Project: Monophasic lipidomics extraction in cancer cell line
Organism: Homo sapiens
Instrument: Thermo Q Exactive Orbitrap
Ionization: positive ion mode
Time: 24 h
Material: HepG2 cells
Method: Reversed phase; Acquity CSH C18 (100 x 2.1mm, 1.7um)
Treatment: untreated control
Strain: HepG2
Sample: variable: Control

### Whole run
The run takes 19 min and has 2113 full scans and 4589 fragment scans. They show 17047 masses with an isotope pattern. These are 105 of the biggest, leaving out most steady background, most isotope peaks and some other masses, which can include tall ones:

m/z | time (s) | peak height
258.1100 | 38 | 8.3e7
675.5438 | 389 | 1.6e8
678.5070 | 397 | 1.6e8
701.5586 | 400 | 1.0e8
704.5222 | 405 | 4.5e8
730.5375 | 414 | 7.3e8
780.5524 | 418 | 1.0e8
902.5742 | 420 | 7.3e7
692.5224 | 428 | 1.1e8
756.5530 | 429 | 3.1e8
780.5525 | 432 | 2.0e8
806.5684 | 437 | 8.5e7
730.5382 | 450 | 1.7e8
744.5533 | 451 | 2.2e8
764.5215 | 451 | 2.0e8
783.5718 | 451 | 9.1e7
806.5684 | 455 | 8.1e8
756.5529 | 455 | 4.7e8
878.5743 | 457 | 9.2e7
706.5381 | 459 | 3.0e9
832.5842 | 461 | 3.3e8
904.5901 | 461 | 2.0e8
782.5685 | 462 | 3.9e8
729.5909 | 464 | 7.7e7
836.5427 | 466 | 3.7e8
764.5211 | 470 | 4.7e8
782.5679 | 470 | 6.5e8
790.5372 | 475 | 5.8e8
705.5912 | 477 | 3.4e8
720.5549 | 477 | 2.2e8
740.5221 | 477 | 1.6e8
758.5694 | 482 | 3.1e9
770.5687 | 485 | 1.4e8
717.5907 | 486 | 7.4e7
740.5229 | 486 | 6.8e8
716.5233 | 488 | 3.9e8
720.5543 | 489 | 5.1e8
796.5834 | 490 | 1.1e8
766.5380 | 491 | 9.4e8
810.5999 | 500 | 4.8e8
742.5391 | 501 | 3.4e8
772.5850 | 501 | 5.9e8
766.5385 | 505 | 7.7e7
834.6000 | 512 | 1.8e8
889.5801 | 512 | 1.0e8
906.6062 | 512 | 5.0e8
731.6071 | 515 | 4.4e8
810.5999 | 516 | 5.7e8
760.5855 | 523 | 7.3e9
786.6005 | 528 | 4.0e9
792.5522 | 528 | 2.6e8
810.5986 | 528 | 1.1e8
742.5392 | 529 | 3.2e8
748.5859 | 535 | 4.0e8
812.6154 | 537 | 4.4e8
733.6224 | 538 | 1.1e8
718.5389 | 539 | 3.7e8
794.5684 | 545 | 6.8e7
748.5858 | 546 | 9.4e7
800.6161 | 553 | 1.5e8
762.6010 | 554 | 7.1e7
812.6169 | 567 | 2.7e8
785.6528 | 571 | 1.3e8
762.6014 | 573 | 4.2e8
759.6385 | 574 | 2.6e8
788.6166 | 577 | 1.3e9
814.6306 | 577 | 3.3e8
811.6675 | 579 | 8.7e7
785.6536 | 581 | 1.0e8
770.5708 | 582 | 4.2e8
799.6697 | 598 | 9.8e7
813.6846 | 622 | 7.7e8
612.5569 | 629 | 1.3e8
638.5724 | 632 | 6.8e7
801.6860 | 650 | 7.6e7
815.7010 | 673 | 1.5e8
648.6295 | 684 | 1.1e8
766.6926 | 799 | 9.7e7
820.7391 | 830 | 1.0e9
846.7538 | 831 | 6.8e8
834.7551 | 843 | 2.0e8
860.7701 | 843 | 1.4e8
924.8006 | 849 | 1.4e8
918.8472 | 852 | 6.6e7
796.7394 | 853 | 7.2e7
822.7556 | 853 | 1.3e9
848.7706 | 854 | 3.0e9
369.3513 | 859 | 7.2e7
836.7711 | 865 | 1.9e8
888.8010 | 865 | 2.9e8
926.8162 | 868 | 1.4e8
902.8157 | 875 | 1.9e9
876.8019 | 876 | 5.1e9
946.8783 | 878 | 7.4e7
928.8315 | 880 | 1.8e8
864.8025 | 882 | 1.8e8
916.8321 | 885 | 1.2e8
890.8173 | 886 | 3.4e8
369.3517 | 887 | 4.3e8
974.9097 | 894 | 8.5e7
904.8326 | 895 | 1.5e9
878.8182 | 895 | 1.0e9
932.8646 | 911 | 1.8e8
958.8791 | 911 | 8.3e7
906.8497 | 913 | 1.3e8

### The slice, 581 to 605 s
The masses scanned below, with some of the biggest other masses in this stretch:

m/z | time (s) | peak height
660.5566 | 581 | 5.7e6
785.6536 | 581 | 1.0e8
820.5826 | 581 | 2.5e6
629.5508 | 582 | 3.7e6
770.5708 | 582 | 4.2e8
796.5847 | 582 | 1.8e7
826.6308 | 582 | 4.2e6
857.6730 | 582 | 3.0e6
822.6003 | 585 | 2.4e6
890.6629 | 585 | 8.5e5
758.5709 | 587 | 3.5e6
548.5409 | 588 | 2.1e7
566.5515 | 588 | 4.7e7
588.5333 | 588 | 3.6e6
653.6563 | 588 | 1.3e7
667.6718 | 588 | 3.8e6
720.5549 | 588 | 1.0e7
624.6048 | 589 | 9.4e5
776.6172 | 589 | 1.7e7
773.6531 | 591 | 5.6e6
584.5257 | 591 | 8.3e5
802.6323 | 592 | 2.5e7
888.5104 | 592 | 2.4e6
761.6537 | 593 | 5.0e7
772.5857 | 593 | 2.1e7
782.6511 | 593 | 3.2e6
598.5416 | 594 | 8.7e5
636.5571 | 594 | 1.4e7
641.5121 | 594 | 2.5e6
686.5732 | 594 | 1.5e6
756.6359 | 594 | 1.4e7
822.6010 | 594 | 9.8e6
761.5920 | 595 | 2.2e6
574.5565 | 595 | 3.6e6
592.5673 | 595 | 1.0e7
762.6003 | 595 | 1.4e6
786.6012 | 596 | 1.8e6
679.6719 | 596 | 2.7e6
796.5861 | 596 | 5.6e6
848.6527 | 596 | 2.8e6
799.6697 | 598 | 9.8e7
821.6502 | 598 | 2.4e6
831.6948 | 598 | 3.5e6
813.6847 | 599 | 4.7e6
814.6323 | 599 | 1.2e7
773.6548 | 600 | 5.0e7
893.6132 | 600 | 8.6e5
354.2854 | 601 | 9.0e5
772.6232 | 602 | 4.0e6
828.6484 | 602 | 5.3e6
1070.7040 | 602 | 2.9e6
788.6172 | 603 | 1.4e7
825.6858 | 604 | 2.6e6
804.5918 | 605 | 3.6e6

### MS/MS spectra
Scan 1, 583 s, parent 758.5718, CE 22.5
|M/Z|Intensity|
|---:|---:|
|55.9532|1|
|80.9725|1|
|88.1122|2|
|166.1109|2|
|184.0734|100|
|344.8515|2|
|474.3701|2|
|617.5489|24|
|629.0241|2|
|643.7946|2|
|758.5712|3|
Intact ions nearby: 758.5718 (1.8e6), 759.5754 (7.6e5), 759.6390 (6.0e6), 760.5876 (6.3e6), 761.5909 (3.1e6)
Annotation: The ion is C42H81NO8P+. Confidence 1.00. Likely class: Glycerophospholipids.
Peaks:
758.5712 = C42H81NO8P+ precursor
617.5489 = C40H73O4+
184.0734 = C5H15NO4P+

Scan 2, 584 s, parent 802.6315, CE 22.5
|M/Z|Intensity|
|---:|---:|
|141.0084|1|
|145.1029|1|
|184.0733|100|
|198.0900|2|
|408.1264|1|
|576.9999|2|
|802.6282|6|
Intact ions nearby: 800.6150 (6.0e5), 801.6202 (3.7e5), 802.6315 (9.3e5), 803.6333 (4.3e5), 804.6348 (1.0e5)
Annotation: [M+H]+ of PC 37:1, C45H88NO8P (rule-based lipid annotation). Only the total of carbons and double bonds is known.
Peaks:
802.6282 = C45H89NO8P+ precursor
184.0733 = C5H15NO4P+

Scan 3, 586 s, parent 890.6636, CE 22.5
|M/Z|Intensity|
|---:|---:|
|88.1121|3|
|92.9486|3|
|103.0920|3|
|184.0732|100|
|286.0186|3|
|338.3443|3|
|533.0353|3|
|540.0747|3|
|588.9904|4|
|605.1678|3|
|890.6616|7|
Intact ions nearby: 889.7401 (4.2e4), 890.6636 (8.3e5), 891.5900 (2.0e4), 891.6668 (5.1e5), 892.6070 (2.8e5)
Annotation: [M+H]+ of PC 44:6, C52H92NO8P (rule-based lipid annotation).
Peaks:
890.6616 = C52H93NO8P+ precursor
184.0732 = C5H15NO4P+

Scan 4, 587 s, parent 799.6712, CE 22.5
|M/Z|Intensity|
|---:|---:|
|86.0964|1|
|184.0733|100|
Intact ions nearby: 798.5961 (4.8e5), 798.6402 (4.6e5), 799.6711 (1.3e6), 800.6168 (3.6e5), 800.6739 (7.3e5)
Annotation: Lipid SM 41:2;O2 (C46H91N2O6P, [M+H]+); chains and positions are not fixed. Confidence 0.99.
Peaks:
184.0733 = C5H15NO4P+

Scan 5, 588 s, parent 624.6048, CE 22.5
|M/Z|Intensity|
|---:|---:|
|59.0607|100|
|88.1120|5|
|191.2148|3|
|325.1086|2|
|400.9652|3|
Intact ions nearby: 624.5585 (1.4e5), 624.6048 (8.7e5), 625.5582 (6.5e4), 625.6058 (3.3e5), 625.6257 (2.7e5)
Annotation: By mass alone: 88.1120 C5H14N+, 59.0607 C2H7N2+.

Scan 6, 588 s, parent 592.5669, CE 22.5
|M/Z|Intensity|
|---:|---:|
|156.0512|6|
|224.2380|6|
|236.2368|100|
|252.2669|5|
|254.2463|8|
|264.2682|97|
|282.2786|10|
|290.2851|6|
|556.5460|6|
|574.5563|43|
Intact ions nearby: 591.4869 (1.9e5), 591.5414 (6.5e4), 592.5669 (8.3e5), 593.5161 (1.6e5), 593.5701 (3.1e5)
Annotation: Fragments are those of a ceramide. Mass fits Cer 38:2;O2, C38H73NO3, as [M+H]+. Only the total of carbons and double bonds is known.
Peaks:
574.5563 = C38H72NO2+ (loss of H2O)
556.5460 = C38H70NO+ (loss of 2 H2O)
290.2851 = C20H36N+
282.2786 = C18H36NO+
264.2682 = C18H34N+
254.2463 = C16H32NO+
236.2368 = C16H30N+
224.2380 = C15H30N+

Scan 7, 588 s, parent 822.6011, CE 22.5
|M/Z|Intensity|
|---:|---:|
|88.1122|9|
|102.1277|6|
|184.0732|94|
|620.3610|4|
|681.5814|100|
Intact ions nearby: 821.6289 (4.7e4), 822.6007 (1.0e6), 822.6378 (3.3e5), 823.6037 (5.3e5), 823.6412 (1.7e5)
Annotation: The ion is C47H85NO8P+. Confidence 0.98. Likely class: Glycerophospholipids.
Peaks:
681.5814 = C45H77O4+
184.0732 = C5H15NO4P+
102.1277 = C6H16N+
88.1122 = C5H14N+

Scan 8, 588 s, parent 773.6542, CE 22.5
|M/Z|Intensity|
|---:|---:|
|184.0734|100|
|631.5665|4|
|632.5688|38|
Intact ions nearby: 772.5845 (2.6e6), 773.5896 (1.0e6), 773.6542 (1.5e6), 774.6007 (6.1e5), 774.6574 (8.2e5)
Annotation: Lipid SM 39:1;O2 (C44H89N2O6P, [M+H]+); chains and positions are not fixed. Confidence 0.97.
Peaks:
184.0734 = C5H15NO4P+

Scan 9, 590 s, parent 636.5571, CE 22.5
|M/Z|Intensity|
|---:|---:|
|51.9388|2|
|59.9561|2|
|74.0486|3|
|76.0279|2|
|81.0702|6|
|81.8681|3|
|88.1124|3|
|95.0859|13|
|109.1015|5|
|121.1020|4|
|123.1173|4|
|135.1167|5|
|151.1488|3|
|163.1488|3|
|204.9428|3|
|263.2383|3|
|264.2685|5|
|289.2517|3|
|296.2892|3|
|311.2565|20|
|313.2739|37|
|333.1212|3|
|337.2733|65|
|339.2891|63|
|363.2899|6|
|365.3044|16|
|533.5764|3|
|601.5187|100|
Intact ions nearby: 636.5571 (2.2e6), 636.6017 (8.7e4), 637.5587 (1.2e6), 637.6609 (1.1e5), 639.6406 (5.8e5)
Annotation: DG 36:3, C39H70O5, [M+NH4]+; diacylglycerol by its class-specific fragments. Only the total of carbons and double bonds is known.
Peaks:
601.5187 = C39H69O4+ (loss of H2O + NH3)
365.3044 = C23H41O3+
363.2899 = C23H39O3+
339.2891 = C21H39O3+
337.2733 = C21H37O3+
313.2739 = C19H37O3+
311.2565 = C19H35O3+
264.2685 = C18H34N+
135.1167 = C10H15+
123.1173 = C9H15+
109.1015 = C8H13+
95.0859 = C7H11+
81.0702 = C6H9+

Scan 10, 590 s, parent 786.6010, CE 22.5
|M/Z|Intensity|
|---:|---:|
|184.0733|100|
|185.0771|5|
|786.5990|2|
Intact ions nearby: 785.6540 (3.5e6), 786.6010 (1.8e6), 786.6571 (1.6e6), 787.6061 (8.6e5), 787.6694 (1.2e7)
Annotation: The ion is C44H85NO8P+. Confidence 0.96. Likely class: Glycerophospholipids.
Peaks:
786.5990 = C44H85NO8P+ precursor
184.0733 = C5H15NO4P+

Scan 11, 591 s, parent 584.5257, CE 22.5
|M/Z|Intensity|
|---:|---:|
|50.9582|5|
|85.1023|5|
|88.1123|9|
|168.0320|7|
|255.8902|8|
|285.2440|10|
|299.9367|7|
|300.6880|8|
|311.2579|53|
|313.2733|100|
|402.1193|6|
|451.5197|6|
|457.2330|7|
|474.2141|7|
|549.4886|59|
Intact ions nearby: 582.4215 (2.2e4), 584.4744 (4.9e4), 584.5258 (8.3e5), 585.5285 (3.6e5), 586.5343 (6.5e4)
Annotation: Fragments are those of a diacylglycerol. Mass fits DG 16:0_16:1, C35H66O5, as [M+NH4]+.
Peaks:
549.4886 = C35H65O4+ (loss of H2O + NH3)
313.2733 = C19H37O3+
311.2579 = C19H35O3+
285.2440 = C17H33O3+
88.1123 = C5H14N+

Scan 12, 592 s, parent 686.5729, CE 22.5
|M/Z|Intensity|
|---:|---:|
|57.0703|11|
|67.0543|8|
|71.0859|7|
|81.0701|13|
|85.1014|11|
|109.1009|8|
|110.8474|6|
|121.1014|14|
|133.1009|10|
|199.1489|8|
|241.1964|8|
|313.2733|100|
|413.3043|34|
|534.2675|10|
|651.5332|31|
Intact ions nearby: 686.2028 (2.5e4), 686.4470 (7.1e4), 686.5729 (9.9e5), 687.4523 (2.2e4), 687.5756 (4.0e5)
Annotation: Fragments are those of a diacylglycerol. Mass fits DG 16:0_24:6, C43H72O5, as [M+NH4]+. Double-bond positions are not determined.
Peaks:
651.5332 = C43H71O4+ (loss of H2O + NH3)
413.3043 = C27H41O3+
313.2733 = C19H37O3+
241.1964 = C18H25+
199.1489 = C15H19+
133.1009 = C10H13+
121.1014 = C9H13+
109.1009 = C8H13+
85.1014 = C6H13+
81.0701 = C6H9+
71.0859 = C5H11+
67.0543 = C5H7+
57.0703 = C4H9+

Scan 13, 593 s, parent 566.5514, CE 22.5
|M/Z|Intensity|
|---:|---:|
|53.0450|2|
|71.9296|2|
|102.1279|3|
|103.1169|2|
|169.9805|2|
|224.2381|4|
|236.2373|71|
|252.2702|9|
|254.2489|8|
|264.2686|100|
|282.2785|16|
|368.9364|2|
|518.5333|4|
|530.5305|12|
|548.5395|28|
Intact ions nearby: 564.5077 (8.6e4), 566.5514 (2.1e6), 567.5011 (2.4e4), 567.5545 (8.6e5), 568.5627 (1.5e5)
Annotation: Fragments are those of a ceramide. Mass fits Cer 36:1;O2, C36H71NO3, as [M+H]+. Sum composition; the individual chains are not resolved.
Peaks:
548.5395 = C36H70NO2+ (loss of H2O)
530.5305 = C36H68NO+ (loss of 2 H2O)
282.2785 = C18H36NO+
264.2686 = C18H34N+
254.2489 = C16H32NO+
236.2373 = C16H30N+
224.2381 = C15H30N+

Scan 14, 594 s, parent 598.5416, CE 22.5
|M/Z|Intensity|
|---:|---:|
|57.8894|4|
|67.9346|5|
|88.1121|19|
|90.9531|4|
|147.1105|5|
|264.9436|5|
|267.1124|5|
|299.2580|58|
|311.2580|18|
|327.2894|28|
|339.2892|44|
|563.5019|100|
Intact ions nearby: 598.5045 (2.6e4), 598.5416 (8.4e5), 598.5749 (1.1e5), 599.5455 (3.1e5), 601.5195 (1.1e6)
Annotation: The ion is C36H72NO5+. Confidence 1.00. Likely class: Glycerolipids.
Peaks:
563.5019 = C36H67O4+ (loss of H2O + NH3)
339.2892 = C21H39O3+
327.2894 = C20H39O3+
311.2580 = C19H35O3+
299.2580 = C18H35O3+

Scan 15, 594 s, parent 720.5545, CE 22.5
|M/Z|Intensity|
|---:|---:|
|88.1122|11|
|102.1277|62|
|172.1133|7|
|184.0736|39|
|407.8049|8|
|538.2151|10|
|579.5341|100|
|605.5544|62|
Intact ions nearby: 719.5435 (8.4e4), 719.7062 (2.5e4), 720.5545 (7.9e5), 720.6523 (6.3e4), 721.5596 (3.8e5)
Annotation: The ion is C39H79NO8P+. Confidence 0.98. Likely class: Glycerophospholipids.
Peaks:
579.5341 = C37H71O4+
184.0736 = C5H15NO4P+
102.1277 = C6H16N+
88.1122 = C5H14N+

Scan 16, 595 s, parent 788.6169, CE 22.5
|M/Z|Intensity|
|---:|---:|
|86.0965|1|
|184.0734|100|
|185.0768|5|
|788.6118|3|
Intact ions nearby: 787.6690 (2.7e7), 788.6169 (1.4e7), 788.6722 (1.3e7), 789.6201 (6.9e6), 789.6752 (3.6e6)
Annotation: Likely formula C44H86NO8P ([M+H]+, ion C44H87NO8P+). Confidence 0.99.
Peaks:
788.6118 = C44H87NO8P+ precursor
184.0734 = C5H15NO4P+

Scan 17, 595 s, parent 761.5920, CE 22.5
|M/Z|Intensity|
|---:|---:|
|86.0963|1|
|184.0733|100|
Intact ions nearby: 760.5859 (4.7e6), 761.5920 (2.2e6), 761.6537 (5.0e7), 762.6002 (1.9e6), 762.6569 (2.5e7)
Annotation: Likely the lipid PC 34:1 (C42H82NO8P, [M+H]+). What was isolated is the M+1 isotope of that ion. Confidence 0.86. The spectrum may be mixed.

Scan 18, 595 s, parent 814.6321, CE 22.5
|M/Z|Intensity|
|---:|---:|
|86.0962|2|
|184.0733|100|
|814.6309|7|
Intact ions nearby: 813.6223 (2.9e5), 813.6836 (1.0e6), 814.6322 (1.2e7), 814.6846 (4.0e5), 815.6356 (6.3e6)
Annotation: Likely formula C46H88NO8P ([M+H]+, ion C46H89NO8P+). Confidence 1.00. Likely class: Glycerophospholipids.
Peaks:
814.6309 = C46H89NO8P+ precursor
184.0733 = C5H15NO4P+

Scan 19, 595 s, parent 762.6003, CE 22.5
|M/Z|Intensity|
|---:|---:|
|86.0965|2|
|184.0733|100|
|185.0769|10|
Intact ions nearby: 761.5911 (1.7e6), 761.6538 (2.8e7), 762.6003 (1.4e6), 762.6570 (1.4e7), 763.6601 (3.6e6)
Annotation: Likely formula C42H84NO8P ([M+H]+, ion C42H85NO8P+). Confidence 1.00. Likely class: Glycerophospholipids.
Peaks:
184.0733 = C5H15NO4P+

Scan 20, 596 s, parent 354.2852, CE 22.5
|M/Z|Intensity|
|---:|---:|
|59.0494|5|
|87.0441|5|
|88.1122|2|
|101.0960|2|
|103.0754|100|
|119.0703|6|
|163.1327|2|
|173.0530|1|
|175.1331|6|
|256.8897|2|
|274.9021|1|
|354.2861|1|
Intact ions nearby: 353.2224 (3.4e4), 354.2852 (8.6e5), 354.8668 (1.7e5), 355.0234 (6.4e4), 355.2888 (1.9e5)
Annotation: Likely formula C17H36O6 ([M+NH4]+, ion C17H40NO6+). Confidence 0.93.
Possible structures for C17H36O6 [M+NH4]+ (probability):
24% CCCCOCCOCCOCOCCOCCOCCCC
76% none of these
Peaks:
354.2861 = C17H40NO6+ precursor
175.1331 = C9H19O3+
119.0703 = C5H11O3+
103.0754 = C5H11O2+
87.0441 = C4H7O2+
59.0494 = C3H7O+

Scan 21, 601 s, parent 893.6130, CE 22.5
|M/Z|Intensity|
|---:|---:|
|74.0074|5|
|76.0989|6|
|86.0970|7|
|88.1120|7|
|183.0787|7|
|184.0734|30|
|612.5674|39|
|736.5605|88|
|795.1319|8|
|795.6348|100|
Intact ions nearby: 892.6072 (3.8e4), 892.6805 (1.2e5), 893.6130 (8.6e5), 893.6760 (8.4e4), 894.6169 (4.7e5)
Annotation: Precursor loses H3PO4 to 795.6348. By mass alone: 88.1120 C5H14N+, 86.0970 C5H12N+.

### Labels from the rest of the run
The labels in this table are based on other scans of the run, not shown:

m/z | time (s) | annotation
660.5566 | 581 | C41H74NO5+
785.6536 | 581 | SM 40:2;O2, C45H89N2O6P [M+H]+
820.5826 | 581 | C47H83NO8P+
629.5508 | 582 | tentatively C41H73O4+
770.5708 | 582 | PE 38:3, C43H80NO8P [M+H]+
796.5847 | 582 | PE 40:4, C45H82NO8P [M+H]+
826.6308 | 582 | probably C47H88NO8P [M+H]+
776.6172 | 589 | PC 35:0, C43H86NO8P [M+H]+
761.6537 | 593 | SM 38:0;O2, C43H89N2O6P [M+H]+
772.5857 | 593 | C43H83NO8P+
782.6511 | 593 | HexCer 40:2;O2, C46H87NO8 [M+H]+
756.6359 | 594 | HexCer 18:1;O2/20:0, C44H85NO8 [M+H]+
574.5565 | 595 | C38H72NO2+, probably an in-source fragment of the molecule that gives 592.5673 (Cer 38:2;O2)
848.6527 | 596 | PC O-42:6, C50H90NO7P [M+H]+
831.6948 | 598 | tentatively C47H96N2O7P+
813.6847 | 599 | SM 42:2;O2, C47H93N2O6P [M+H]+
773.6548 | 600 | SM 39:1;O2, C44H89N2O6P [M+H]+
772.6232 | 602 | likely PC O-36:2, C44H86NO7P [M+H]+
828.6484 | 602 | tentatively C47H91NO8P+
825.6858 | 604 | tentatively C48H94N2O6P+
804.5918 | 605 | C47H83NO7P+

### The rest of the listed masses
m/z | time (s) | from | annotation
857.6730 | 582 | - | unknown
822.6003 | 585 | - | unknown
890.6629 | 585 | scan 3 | PC 44:6, C52H92NO8P [M+H]+
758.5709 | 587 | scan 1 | C42H81NO8P+
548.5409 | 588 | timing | probably [M+H-H2O]+ of the molecule that gives 566.5515 (Cer 36:1;O2)
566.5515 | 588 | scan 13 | Cer 36:1;O2, C36H71NO3 [M+H]+
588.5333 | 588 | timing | probably [M+Na]+ of the molecule that gives 566.5515 (Cer 36:1;O2)
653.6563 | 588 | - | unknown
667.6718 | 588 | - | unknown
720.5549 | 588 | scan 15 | C39H79NO8P+
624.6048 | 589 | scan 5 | unknown
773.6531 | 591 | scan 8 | SM 39:1;O2, C44H89N2O6P [M+H]+
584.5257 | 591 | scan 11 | DG 16:0_16:1, C35H66O5 [M+NH4]+
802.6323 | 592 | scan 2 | PC 37:1, C45H88NO8P [M+H]+
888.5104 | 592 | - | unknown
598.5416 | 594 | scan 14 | C36H72NO5+
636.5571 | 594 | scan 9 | DG 36:3, C39H70O5 [M+NH4]+
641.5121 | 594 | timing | probably [M+Na]+ of the molecule that gives 636.5571 (DG 36:3)
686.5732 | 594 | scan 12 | DG 16:0_24:6, C43H72O5 [M+NH4]+
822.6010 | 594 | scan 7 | C47H85NO8P+
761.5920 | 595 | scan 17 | perhaps an isotope peak of C42H83NO8P+
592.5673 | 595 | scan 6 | Cer 38:2;O2, C38H73NO3 [M+H]+
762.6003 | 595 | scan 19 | probably C42H84NO8P [M+H]+
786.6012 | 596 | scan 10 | C44H85NO8P+
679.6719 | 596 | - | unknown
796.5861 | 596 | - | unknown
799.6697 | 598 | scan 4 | SM 41:2;O2, C46H91N2O6P [M+H]+
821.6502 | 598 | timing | probably [M+Na]+ of the molecule that gives 799.6697 (SM 41:2;O2)
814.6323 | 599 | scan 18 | probably C46H88NO8P [M+H]+
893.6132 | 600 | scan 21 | unknown
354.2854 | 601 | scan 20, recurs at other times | probably C17H36O6 [M+NH4]+ (perhaps background, or a peak's tail)
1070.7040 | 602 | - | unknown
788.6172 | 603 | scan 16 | probably C44H86NO8P [M+H]+

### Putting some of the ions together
- At 588 s, 3 masses probably come from one molecule, Cer 36:1;O2 (C36H71NO3): 566.5515 [M+H]+, 588.5333 [M+Na]+ and 548.5409 [M+H-H2O]+.
- At 594 s, 2 masses probably come from one molecule, DG 36:3 (C39H70O5): 636.5571 [M+NH4]+ and 641.5121 [M+Na]+.
- At 595 s, 2 masses probably come from one molecule, Cer 38:2;O2 (C38H73NO3): 592.5673 [M+H]+ and 574.5565 fragment.
- At 598 s, 2 masses probably come from one molecule, SM 41:2;O2 (C46H91N2O6P): 799.6697 [M+H]+ and 821.6502 [M+Na]+.